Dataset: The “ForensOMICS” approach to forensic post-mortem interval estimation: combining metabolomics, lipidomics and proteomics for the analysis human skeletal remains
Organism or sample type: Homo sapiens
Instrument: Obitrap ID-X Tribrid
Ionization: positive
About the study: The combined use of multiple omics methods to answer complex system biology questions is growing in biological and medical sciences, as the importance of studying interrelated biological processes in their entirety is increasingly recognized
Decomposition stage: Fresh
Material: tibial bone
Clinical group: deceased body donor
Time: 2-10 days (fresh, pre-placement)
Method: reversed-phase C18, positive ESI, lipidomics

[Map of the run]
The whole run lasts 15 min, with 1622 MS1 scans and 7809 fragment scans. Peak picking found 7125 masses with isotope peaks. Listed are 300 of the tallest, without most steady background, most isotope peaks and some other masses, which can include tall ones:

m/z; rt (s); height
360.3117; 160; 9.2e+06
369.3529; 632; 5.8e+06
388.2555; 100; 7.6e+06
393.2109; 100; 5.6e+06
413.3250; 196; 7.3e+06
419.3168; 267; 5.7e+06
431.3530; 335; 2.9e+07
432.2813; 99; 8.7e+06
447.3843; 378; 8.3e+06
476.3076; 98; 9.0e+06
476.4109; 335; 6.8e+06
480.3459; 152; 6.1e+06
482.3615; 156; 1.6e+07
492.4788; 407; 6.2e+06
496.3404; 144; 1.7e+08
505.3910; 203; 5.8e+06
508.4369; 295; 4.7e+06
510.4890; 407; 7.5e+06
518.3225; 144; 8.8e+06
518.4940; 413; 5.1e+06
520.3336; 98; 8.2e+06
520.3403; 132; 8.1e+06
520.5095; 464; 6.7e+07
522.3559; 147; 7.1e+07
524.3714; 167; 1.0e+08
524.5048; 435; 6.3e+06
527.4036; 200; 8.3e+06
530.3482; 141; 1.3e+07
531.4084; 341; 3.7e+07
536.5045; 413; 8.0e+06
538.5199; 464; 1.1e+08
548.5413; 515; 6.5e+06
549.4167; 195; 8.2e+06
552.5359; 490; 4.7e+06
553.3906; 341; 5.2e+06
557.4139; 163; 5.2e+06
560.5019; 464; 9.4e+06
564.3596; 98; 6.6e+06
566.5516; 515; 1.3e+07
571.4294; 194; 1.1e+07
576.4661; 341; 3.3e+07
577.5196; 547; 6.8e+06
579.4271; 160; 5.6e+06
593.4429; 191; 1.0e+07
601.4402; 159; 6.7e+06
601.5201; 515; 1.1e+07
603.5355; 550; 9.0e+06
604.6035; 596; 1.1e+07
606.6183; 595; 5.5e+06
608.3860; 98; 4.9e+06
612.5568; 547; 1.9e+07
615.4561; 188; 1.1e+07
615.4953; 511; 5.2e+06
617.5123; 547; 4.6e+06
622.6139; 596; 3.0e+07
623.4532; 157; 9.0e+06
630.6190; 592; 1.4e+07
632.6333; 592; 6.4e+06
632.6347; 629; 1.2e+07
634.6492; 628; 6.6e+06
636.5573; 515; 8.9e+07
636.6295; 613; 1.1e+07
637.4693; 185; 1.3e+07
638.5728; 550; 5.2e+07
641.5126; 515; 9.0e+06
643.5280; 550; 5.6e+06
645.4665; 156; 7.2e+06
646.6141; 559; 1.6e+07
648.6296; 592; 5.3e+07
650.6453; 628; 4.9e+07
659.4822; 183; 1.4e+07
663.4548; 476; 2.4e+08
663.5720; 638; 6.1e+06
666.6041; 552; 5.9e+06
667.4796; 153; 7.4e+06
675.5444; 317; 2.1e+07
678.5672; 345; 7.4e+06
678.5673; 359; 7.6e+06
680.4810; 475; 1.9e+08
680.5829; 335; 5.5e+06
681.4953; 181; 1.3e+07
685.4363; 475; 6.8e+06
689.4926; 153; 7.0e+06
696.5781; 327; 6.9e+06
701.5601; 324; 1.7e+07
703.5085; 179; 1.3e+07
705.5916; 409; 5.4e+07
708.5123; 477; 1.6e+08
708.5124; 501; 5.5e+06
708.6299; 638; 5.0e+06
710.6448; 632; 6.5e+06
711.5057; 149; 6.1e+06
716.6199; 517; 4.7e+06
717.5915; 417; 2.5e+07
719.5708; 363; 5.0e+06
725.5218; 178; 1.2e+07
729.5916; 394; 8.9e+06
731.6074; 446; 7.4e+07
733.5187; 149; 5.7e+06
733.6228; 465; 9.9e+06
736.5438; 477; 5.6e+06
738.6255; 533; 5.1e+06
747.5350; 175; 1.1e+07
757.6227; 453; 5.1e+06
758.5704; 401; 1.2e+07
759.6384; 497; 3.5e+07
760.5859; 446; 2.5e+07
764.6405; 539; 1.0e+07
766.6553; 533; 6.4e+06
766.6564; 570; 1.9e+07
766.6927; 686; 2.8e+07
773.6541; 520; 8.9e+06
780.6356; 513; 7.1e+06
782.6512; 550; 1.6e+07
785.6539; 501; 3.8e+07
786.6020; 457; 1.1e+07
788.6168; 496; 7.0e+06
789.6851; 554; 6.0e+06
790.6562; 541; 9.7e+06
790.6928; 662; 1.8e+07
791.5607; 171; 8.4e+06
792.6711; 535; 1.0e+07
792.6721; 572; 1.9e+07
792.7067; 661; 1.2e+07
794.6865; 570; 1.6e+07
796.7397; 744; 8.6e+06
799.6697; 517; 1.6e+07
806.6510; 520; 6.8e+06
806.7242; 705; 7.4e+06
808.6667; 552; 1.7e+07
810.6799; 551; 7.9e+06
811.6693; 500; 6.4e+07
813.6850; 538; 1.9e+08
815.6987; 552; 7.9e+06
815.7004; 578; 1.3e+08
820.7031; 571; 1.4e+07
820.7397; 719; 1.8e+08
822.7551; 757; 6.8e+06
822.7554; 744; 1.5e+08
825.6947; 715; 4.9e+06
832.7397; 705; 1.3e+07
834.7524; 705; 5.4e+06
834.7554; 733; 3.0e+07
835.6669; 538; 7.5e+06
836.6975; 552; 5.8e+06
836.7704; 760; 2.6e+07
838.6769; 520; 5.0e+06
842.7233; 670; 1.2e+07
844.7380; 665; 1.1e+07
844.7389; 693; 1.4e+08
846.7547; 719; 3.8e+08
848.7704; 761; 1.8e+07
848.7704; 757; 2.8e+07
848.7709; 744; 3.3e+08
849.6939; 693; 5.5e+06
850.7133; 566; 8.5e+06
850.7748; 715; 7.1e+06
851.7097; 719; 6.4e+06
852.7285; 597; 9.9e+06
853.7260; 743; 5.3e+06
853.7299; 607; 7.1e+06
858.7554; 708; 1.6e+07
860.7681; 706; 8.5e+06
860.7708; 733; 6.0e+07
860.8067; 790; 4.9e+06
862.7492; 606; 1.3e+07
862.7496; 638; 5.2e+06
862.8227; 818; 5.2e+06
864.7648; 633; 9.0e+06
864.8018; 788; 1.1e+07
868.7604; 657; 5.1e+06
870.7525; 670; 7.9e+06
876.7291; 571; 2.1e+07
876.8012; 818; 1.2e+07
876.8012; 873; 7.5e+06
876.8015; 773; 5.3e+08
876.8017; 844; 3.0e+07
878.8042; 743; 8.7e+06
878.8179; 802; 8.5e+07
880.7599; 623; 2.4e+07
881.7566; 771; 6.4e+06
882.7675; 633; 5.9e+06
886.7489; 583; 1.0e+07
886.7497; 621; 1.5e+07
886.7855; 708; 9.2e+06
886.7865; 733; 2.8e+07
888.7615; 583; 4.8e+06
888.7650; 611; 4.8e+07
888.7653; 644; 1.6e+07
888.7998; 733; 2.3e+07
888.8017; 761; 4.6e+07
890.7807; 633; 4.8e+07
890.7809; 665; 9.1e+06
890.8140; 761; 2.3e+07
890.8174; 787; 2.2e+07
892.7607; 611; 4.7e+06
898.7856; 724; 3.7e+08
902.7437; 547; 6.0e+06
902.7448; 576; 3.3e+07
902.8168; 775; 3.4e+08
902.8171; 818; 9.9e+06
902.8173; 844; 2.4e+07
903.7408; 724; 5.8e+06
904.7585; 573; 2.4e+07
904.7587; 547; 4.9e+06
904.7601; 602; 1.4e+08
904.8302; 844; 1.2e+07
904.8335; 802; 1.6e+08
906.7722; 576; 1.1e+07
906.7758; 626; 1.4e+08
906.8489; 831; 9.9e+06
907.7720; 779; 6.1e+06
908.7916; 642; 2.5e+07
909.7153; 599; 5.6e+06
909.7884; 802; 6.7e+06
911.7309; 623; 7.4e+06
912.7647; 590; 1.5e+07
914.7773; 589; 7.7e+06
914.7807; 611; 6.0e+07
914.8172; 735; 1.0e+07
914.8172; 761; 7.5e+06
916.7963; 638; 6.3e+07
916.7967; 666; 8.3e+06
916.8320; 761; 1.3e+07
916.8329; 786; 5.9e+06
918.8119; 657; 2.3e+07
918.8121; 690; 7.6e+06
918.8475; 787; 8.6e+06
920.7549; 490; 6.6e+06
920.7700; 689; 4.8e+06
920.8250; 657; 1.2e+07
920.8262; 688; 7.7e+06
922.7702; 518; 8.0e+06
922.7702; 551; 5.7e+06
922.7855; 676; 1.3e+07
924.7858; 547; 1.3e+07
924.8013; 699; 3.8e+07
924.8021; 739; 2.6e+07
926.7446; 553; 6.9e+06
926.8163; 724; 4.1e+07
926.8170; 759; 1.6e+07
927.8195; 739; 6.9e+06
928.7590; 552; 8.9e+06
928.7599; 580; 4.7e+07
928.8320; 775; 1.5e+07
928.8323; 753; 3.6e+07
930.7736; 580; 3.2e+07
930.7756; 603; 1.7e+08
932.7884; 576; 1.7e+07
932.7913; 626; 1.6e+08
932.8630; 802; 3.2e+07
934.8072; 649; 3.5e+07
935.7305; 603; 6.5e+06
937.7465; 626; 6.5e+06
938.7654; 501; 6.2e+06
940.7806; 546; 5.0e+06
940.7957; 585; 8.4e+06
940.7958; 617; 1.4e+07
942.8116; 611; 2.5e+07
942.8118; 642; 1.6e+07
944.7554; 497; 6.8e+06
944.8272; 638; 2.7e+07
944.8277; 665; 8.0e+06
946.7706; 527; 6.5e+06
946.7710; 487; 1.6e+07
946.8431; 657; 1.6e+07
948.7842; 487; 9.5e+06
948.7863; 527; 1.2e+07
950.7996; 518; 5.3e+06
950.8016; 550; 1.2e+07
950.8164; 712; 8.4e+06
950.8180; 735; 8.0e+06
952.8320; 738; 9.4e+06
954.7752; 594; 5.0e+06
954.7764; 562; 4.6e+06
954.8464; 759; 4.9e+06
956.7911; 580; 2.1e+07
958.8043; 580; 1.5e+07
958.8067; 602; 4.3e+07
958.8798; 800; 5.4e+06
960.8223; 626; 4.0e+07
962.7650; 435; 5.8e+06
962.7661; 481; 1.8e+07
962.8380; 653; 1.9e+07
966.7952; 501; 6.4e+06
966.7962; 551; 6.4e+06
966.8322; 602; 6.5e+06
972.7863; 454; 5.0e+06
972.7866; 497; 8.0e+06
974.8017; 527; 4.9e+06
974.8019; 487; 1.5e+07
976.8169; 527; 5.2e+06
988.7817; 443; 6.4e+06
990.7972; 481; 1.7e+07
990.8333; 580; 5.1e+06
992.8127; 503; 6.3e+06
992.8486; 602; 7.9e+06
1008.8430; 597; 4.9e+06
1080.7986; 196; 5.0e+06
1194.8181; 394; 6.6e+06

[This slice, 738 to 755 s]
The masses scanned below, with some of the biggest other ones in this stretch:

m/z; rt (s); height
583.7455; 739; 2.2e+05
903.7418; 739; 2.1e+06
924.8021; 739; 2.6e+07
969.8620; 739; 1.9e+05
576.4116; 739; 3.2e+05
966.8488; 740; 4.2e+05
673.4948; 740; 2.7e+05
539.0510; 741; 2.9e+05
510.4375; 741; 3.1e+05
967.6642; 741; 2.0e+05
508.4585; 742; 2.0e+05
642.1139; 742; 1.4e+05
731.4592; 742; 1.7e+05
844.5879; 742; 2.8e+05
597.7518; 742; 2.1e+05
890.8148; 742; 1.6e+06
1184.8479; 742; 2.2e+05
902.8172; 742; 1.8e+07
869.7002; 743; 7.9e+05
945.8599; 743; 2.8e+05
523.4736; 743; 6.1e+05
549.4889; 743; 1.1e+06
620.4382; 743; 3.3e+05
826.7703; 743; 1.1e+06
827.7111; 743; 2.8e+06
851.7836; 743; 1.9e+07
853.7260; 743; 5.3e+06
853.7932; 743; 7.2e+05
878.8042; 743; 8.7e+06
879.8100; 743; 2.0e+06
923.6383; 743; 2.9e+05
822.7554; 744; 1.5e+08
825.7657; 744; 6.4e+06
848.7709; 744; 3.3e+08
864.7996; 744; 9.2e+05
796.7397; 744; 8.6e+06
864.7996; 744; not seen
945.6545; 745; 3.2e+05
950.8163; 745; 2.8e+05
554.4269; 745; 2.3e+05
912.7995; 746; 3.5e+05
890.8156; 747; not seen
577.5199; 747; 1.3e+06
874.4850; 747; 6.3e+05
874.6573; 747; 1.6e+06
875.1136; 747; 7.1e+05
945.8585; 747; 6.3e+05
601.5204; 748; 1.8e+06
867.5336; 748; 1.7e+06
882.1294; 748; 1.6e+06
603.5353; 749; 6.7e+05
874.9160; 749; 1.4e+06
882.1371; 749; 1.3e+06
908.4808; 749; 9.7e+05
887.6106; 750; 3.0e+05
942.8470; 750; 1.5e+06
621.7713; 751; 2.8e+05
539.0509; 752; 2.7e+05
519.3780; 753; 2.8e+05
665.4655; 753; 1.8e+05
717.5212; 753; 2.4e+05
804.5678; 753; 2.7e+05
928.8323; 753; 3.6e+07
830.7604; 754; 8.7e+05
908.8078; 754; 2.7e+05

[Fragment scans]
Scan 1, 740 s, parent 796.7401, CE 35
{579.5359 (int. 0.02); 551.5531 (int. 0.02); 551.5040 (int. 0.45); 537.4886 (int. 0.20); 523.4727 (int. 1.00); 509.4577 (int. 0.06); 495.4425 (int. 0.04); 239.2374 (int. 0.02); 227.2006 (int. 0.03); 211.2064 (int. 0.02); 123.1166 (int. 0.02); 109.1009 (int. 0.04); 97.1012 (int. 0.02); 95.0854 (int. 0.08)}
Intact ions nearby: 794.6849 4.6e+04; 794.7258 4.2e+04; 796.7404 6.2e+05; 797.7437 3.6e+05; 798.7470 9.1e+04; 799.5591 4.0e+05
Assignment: Lipid: TG 46:0 (C49H94O6, [M+NH4]+). Sum composition; the individual chains are not resolved.
Fragment ions: 95.0854: C7H11+; 109.1009: C8H13+; 509.4577: C32H61O4+; 523.4727: C33H63O4+; 537.4886: C34H65O4+; 551.5040: C35H67O4+

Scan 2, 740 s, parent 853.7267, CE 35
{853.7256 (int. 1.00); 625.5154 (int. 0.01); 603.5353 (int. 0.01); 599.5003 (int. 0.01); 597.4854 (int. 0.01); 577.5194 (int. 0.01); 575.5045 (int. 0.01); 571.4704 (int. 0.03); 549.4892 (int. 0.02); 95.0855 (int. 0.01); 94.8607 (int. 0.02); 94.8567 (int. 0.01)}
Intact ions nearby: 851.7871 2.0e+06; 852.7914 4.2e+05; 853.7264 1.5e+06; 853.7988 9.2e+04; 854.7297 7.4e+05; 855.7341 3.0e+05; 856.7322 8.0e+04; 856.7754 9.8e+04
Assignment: C53H98NaO6+; most likely C53H98O6 as [M+Na]+. No structure assigned. Confidence 0.97. Likely class: Glycerolipids.
Fragment ions: 95.0855: C7H11+; 549.4892: C35H65O4+; 575.5045: C37H67O4+; 577.5194: C37H69O4+; 597.4854: C37H66NaO4+; 599.5003: C37H68NaO4+; 603.5353: C39H71O4+; 625.5154: C39H70NaO4+; 853.7256: precursor

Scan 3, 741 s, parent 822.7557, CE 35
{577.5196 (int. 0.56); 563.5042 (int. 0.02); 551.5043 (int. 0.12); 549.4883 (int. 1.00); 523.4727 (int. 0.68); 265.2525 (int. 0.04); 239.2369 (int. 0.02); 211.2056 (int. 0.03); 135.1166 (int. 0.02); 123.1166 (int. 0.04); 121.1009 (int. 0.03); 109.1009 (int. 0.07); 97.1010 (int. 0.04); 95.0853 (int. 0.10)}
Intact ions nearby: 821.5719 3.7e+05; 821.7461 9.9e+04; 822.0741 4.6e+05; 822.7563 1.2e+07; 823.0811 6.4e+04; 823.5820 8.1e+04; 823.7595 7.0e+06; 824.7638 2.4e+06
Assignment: Lipid: TG 48:1 (C51H96O6, [M+NH4]+). Sum composition; the individual chains are not resolved.
Fragment ions: 95.0853: C7H11+; 109.1009: C8H13+; 523.4727: C33H63O4+; 549.4883: C35H65O4+; 551.5043: C35H67O4+; 577.5196: C37H69O4+

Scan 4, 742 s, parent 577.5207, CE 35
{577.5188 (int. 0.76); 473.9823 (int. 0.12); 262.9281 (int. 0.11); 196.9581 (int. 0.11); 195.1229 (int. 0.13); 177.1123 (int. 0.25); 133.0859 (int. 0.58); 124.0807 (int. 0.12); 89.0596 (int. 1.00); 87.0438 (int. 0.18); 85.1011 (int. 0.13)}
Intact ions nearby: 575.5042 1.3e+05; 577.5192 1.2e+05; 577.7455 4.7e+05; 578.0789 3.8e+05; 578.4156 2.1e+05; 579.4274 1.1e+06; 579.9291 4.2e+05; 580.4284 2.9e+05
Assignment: Composition C37H69O4+; not identified further. Confidence 0.97. Likely class: Glycerolipids. This scan alone may not settle the call. The spectrum may be mixed.
Fragment ions: 85.1011: C6H13+; 87.0438: C4H7O2+; 577.5188: precursor

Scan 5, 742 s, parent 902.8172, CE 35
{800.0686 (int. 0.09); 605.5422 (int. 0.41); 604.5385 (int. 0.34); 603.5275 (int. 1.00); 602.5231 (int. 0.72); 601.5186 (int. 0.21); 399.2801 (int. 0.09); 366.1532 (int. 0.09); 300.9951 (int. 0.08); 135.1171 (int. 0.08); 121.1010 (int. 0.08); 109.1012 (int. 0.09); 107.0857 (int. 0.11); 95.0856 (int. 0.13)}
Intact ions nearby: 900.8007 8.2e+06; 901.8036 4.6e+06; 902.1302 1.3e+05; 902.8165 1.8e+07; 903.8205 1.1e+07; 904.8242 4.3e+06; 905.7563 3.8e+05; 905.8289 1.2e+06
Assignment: Composition C57H108NO6+; not identified further. This scan alone may not settle the call.

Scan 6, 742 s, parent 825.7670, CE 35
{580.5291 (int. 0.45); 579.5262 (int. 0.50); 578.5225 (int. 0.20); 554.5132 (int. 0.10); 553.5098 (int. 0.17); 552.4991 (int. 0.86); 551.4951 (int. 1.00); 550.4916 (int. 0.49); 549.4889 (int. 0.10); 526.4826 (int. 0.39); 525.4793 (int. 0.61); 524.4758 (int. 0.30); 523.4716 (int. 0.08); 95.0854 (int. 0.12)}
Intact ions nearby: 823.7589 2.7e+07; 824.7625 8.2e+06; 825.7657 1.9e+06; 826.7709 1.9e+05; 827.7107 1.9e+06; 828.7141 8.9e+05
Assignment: Composition C50H101N2O6+; not identified further. This ion alone may not settle the call.

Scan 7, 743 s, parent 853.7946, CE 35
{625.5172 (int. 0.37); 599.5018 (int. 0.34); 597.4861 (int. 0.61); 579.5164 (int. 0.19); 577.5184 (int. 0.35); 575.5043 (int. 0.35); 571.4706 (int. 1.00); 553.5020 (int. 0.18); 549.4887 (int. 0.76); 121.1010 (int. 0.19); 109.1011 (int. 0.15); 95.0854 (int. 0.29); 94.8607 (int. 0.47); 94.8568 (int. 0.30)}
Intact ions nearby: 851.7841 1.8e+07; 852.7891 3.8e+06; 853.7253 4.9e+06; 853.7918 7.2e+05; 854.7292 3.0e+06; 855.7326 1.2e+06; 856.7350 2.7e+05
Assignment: Tentative composition C52H105N2O6+. This ion alone may not settle the call. The spectrum may be mixed.

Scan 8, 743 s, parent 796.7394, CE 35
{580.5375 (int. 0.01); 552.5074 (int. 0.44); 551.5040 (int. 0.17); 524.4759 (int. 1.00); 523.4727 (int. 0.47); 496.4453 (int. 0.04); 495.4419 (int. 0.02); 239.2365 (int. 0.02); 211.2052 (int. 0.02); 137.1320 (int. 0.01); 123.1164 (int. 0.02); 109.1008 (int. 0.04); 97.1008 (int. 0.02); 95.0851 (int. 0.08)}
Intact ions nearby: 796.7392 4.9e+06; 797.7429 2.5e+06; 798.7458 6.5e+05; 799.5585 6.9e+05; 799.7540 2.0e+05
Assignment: Lipid: TG 46:0 (C49H94O6, [M+NH4]+). Only the total of carbons and double bonds is known.
Fragment ions: 95.0851: C7H11+; 523.4727: C33H63O4+; 551.5040: C35H67O4+

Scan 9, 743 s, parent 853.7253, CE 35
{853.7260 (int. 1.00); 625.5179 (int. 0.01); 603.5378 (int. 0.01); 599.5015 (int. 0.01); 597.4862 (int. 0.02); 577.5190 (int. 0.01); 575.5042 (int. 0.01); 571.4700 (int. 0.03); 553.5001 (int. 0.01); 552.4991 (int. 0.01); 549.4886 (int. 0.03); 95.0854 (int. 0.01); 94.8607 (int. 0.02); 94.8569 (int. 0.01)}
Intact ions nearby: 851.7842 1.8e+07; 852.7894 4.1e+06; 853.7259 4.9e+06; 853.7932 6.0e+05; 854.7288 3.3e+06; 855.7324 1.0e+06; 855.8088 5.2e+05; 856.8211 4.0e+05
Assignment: C53H98NaO6+; most likely C53H98O6 as [M+Na]+. No structure assigned. Confidence 0.88. Likely class: Glycerolipids.
Fragment ions: 95.0854: C7H11+; 549.4886: C35H65O4+; 575.5042: C37H67O4+; 577.5190: C37H69O4+; 597.4862: C37H66NaO4+; 625.5179: C39H70NaO4+; 853.7260: precursor

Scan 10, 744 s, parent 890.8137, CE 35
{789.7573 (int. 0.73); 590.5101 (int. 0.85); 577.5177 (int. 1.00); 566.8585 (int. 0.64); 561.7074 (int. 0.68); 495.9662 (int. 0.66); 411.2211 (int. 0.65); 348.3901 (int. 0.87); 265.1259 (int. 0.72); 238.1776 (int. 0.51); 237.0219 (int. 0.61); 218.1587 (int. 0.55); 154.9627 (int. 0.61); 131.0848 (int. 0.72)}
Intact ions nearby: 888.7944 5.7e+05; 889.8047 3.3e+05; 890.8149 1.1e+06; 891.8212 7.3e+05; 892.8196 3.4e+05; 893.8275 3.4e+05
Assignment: Tentative composition C56H108NO6+. This scan alone may not settle the call.

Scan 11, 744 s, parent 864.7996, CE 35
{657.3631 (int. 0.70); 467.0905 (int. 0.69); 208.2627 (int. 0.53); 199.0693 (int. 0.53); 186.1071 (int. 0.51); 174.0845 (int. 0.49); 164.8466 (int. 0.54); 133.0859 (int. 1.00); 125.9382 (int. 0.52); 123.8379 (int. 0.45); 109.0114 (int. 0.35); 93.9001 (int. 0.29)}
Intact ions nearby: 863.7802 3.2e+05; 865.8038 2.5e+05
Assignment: Composition C54H106NO6+; not identified further. This scan alone may not settle the call. Some main peaks are unassigned, so the spectrum may be mixed.

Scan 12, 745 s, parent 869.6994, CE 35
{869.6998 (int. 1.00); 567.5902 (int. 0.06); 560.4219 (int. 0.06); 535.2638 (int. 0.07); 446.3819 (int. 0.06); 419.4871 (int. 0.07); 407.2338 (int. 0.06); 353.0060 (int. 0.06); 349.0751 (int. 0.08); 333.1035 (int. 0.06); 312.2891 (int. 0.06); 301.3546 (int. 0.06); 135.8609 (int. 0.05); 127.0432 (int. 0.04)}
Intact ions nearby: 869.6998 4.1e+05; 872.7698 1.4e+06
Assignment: Elutes with scan 2, and the two masses fit one molecule, C53H98O6, as [M+Na]+ there and [M+K]+ here. That would make the ion C53H98KO6+.

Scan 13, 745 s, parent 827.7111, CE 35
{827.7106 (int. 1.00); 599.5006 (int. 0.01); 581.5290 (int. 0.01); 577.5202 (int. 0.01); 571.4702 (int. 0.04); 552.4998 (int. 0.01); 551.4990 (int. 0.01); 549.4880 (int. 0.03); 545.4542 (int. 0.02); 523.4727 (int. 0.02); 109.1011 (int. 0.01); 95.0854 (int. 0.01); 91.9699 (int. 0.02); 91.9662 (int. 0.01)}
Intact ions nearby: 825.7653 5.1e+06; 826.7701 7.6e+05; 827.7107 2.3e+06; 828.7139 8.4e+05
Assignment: Appears at about the same time as scan 3, and together they fit one molecule, C51H96O6, as [M+NH4]+ there and [M+Na]+ here. So this ion is probably C51H96NaO6+.
Fragment ions: 95.0854: C7H11+; 109.1011: C8H13+; 523.4727: C33H63O4+; 549.4880: C35H65O4+; 551.4990: C33H68NaO4+; 571.4702: C35H64NaO4+; 577.5202: C37H69O4+; 599.5006: C37H68NaO4+; 827.7106: precursor

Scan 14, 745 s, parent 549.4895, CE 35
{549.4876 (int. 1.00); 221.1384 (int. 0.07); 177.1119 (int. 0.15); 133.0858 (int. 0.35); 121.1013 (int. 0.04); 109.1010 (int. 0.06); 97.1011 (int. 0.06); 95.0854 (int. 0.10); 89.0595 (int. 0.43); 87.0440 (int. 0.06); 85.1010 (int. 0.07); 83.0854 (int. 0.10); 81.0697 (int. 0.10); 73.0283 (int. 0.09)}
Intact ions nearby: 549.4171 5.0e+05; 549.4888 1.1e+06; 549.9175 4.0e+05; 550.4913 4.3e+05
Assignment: Appears at about the same time as scan 3, whose fragments include this mass, so it may be a piece broken off in the ion source. Without that clue: Small ions: 133.0858 C6H13O3+, 121.1013 C9H13+, 109.1010 C8H13+, 97.1011 C7H13+, 95.0854 C7H11+, 89.0595 C4H9O2+, 87.0440 C4H7O2+, 85.1010 C6H13+, 83.0854 C6H11+, 81.0697 C6H9+, 73.0283 C3H5O2+. Often a marker: 133.0858 (polyethylene glycol unit), 89.0595 (polyethylene glycol unit); isomers are possible.

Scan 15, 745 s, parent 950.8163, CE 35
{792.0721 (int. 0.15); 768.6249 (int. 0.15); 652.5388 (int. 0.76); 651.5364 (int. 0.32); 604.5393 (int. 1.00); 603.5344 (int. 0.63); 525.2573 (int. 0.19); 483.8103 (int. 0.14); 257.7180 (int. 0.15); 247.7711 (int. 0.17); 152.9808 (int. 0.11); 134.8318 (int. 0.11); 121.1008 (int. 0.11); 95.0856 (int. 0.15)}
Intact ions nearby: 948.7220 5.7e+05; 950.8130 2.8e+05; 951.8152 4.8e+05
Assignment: Small ions: 121.1008 C9H13+, 95.0856 C7H11+.

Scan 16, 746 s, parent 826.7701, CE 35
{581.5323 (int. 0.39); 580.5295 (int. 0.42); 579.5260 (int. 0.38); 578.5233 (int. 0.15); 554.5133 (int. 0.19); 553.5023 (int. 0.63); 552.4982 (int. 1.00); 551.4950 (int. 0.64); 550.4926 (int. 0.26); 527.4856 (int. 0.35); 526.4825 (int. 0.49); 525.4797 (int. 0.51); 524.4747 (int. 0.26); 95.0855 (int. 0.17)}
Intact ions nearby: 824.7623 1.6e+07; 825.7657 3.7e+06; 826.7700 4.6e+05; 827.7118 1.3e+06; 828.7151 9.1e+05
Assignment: Small ions: 95.0855 C7H11+.

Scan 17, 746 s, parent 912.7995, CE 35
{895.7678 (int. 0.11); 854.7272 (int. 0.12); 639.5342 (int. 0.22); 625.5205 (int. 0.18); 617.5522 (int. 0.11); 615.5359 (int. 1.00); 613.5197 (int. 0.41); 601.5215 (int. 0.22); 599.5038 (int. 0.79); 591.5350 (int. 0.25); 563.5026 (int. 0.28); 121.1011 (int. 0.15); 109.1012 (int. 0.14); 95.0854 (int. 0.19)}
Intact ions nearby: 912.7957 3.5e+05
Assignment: C58H106NO6+; most likely C58H102O6 as [M+NH4]+. No structure assigned. Confidence 0.96. Likely class: Glycerolipids.
Fragment ions: 95.0854: C7H11+; 109.1012: C8H13+; 121.1011: C9H13+; 563.5026: C36H67O4+; 591.5350: C38H71O4+; 599.5038: C39H67O4+; 613.5197: C40H69O4+; 615.5359: C40H71O4+; 617.5522: C40H73O4+; 625.5205: C41H69O4+; 639.5342: C42H71O4+

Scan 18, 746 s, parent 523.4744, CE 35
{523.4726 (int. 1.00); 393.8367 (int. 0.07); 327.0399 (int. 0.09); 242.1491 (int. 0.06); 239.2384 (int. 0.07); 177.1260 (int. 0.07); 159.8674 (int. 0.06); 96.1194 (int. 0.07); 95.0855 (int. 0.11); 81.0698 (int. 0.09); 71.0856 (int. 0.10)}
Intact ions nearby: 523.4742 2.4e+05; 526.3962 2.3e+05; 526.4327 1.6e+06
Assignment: Appears at about the same time as scan 1, whose fragments include this mass, so it may be a piece broken off in the ion source. From this scan alone: Composition C33H63O4+; not identified further. This scan alone may not settle the call.

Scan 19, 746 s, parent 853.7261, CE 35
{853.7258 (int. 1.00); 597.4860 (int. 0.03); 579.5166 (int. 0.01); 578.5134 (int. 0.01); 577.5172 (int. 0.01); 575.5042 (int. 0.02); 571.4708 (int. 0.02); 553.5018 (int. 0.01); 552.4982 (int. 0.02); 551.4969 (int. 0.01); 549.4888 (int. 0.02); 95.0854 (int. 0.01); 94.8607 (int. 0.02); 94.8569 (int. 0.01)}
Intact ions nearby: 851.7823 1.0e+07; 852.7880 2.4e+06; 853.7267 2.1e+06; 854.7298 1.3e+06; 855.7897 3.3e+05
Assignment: C53H98NaO6+; most likely C53H98O6 as [M+Na]+. No structure assigned. Confidence 0.95. Likely class: Glycerolipids.
Fragment ions: 95.0854: C7H11+; 549.4888: C35H65O4+; 575.5042: C37H67O4+; 597.4860: C37H66NaO4+; 853.7258: precursor

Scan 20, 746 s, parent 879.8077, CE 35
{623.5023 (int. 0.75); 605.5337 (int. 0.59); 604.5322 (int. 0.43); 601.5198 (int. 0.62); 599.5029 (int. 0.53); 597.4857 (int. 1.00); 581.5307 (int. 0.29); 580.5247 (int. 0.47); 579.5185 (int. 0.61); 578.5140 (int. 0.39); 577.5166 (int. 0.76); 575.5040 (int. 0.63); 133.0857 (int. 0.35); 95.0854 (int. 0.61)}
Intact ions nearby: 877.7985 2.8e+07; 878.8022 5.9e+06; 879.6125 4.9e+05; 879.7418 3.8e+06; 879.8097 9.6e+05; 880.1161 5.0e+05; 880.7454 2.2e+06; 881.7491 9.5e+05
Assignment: Small ions: 133.0857 C6H13O3+, 95.0854 C7H11+. Often a marker: 133.0857 (polyethylene glycol unit); isomers are possible. The spectrum may be mixed.

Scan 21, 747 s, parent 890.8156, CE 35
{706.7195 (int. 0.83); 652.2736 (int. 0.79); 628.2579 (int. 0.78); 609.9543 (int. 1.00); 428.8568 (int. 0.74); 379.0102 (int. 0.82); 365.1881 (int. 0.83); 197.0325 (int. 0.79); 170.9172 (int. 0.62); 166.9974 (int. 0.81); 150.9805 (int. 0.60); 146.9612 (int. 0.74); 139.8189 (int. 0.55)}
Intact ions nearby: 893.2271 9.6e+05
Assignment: Tentative composition C56H108NO6+. This scan alone may not settle the call. Some main peaks are unassigned, so the spectrum may be mixed.

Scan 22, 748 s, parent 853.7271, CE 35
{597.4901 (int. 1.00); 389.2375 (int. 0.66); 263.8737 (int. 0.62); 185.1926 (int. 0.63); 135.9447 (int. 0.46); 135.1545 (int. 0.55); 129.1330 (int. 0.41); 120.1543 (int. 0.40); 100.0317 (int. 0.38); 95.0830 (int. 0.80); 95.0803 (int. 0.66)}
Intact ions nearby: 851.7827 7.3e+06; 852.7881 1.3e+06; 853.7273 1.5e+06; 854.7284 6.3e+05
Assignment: Composition C53H98NaO6+; not identified further. This scan alone may not settle the call. Some main peaks are unassigned, so the spectrum may be mixed.

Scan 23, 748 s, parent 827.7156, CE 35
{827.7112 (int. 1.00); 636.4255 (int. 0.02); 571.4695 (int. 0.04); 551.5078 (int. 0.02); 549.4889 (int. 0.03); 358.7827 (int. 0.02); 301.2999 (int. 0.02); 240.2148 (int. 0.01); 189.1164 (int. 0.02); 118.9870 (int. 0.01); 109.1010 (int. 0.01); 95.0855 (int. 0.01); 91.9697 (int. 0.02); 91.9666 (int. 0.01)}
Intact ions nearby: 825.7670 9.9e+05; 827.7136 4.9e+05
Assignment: Comes out with scan 3, and the two masses fit one molecule, C51H96O6, as [M+NH4]+ there and [M+Na]+ here. Without that clue: Tentative composition C53H95O6+. This scan alone may not settle the call.

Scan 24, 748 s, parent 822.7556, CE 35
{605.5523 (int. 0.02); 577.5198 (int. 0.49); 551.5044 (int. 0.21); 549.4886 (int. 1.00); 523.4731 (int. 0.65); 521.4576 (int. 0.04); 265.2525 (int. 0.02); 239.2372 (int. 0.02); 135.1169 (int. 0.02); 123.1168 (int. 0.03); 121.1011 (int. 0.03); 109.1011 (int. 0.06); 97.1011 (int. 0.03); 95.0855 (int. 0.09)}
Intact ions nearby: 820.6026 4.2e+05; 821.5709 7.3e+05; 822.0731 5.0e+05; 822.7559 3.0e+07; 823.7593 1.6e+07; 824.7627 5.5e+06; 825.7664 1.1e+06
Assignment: [M+NH4]+ of TG 48:1, C51H96O6 (rule-based lipid annotation). Only the total of carbons and double bonds is known.
Fragment ions: 95.0855: C7H11+; 109.1011: C8H13+; 521.4576: C33H61O4+; 523.4731: C33H63O4+; 549.4886: C35H65O4+; 551.5044: C35H67O4+; 577.5198: C37H69O4+

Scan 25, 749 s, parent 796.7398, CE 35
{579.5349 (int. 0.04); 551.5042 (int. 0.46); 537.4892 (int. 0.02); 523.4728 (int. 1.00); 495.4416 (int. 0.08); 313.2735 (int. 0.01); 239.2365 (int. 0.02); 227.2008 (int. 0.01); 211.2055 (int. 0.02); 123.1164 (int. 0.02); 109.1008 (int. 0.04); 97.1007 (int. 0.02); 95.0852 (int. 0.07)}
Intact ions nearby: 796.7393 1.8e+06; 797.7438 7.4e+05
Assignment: Level 3: TG 46:0 | C49H94O6 | [M+NH4]+. Only the total of carbons and double bonds is known.
Fragment ions: 95.0852: C7H11+; 109.1008: C8H13+; 495.4416: C31H59O4+; 523.4728: C33H63O4+; 551.5042: C35H67O4+

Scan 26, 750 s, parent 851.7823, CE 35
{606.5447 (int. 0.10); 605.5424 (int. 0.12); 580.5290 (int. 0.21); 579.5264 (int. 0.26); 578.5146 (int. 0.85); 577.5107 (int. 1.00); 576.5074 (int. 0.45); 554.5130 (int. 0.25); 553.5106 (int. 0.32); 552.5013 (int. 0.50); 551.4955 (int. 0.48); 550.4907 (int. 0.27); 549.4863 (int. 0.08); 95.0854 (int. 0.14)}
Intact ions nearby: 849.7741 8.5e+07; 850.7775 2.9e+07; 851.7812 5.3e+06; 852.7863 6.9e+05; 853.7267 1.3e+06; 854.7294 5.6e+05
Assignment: Tentative composition C52H103N2O6+. This ion alone may not settle the call.

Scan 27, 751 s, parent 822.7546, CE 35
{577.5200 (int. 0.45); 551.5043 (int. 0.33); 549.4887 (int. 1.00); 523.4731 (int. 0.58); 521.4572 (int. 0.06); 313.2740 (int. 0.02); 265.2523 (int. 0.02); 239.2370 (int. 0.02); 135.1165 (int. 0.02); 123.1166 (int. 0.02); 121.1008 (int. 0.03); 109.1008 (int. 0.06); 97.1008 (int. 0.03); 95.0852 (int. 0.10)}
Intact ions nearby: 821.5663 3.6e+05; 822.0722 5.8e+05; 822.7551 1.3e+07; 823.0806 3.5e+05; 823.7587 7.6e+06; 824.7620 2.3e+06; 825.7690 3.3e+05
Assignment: [M+NH4]+ of TG 48:1, C51H96O6 (rule-based lipid annotation).
Fragment ions: 95.0852: C7H11+; 109.1008: C8H13+; 521.4572: C33H61O4+; 523.4731: C33H63O4+; 549.4887: C35H65O4+; 551.5043: C35H67O4+; 577.5200: C37H69O4+

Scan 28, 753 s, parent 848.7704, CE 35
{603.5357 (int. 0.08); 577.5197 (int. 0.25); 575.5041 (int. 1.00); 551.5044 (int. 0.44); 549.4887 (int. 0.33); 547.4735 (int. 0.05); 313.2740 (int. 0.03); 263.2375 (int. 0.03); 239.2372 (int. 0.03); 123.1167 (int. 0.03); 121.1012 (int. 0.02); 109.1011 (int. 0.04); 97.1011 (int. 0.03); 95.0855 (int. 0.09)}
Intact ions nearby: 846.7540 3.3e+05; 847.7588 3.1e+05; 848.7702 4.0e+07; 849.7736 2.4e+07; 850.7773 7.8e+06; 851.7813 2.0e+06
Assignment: This mass peaks at the same time as that of scan 2, and the two masses fit one molecule, C53H98O6, as [M+Na]+ there and [M+NH4]+ here. [M+NH4]+ of TG 50:2, C53H98O6 (rule-based lipid annotation).
Fragment ions: 95.0855: C7H11+; 109.1011: C8H13+; 547.4735: C35H63O4+; 549.4887: C35H65O4+; 551.5044: C35H67O4+; 575.5041: C37H67O4+; 577.5197: C37H69O4+; 603.5357: C39H71O4+

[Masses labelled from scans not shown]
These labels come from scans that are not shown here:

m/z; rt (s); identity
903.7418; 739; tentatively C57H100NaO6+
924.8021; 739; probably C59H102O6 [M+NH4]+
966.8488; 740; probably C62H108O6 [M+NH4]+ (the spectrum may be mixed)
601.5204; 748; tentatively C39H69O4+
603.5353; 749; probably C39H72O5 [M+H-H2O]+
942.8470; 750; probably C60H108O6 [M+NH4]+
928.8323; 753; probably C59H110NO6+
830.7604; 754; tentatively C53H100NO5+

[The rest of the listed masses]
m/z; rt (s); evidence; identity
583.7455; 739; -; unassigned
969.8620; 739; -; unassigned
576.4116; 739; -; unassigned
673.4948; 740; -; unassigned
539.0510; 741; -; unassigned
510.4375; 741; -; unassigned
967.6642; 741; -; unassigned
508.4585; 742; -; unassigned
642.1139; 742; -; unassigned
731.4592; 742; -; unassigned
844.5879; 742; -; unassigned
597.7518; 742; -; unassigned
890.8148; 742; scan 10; tentatively C56H108NO6+
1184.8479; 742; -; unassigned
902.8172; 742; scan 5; probably C57H108NO6+
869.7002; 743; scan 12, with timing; probably [M+K]+ of the molecule that gives 848.7709 (TG 50:2)
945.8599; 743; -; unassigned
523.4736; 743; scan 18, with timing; C33H63O4+, probably an in-source fragment of the molecule that gives 822.7554 (TG 48:1)
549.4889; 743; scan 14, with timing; probably an in-source fragment of the molecule that gives 848.7709 (TG 50:2)
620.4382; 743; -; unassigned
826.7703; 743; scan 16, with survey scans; probably an isotope peak of 822.7554
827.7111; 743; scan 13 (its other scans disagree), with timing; probably [M+Na]+ of the molecule that gives 822.7554 (TG 48:1)
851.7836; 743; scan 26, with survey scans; probably an isotope peak of 848.7709, and not the ion that its scan alone suggests
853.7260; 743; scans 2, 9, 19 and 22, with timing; probably [M+Na]+ of the molecule that gives 848.7709 (TG 50:2)
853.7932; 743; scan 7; tentatively C52H105N2O6+ (the spectrum may be mixed)
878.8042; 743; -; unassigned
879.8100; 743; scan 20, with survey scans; probably an isotope peak of 878.8042
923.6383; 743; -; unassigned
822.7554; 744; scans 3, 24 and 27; TG 48:1, C51H96O6 [M+NH4]+
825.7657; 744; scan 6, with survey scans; probably an isotope peak of 822.7554, and not the ion that its scan alone suggests
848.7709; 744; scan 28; TG 50:2, C53H98O6 [M+NH4]+
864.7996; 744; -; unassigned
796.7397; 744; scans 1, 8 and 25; TG 46:0, C49H94O6 [M+NH4]+
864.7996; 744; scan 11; probably C54H106NO6+ (the spectrum may be mixed) (not in the survey scan, so doubtful)
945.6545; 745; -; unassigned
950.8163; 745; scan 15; unassigned
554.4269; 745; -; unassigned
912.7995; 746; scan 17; probably C58H102O6 [M+NH4]+
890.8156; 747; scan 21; tentatively C56H108NO6+ (the spectrum may be mixed) (not in the survey scan, so doubtful)
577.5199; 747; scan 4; probably C37H69O4+ (the spectrum may be mixed)
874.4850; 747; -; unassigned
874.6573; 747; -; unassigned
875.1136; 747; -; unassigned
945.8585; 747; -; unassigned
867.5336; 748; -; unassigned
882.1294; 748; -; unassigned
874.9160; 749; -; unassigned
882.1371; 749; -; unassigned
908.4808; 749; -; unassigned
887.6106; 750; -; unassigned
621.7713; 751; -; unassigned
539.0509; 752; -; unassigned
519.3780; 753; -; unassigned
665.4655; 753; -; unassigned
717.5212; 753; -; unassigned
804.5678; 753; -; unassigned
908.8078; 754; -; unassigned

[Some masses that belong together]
- At 744 s, 4 masses probably come from one molecule, TG 50:2 (C53H98O6): 848.7709 [M+NH4]+, 853.7260 [M+Na]+, 869.7002 [M+K]+ and 549.4889 fragment.
- At 744 s, 3 masses probably come from one molecule, TG 48:1 (C51H96O6): 822.7554 [M+NH4]+, 827.7111 [M+Na]+ and 523.4736 fragment.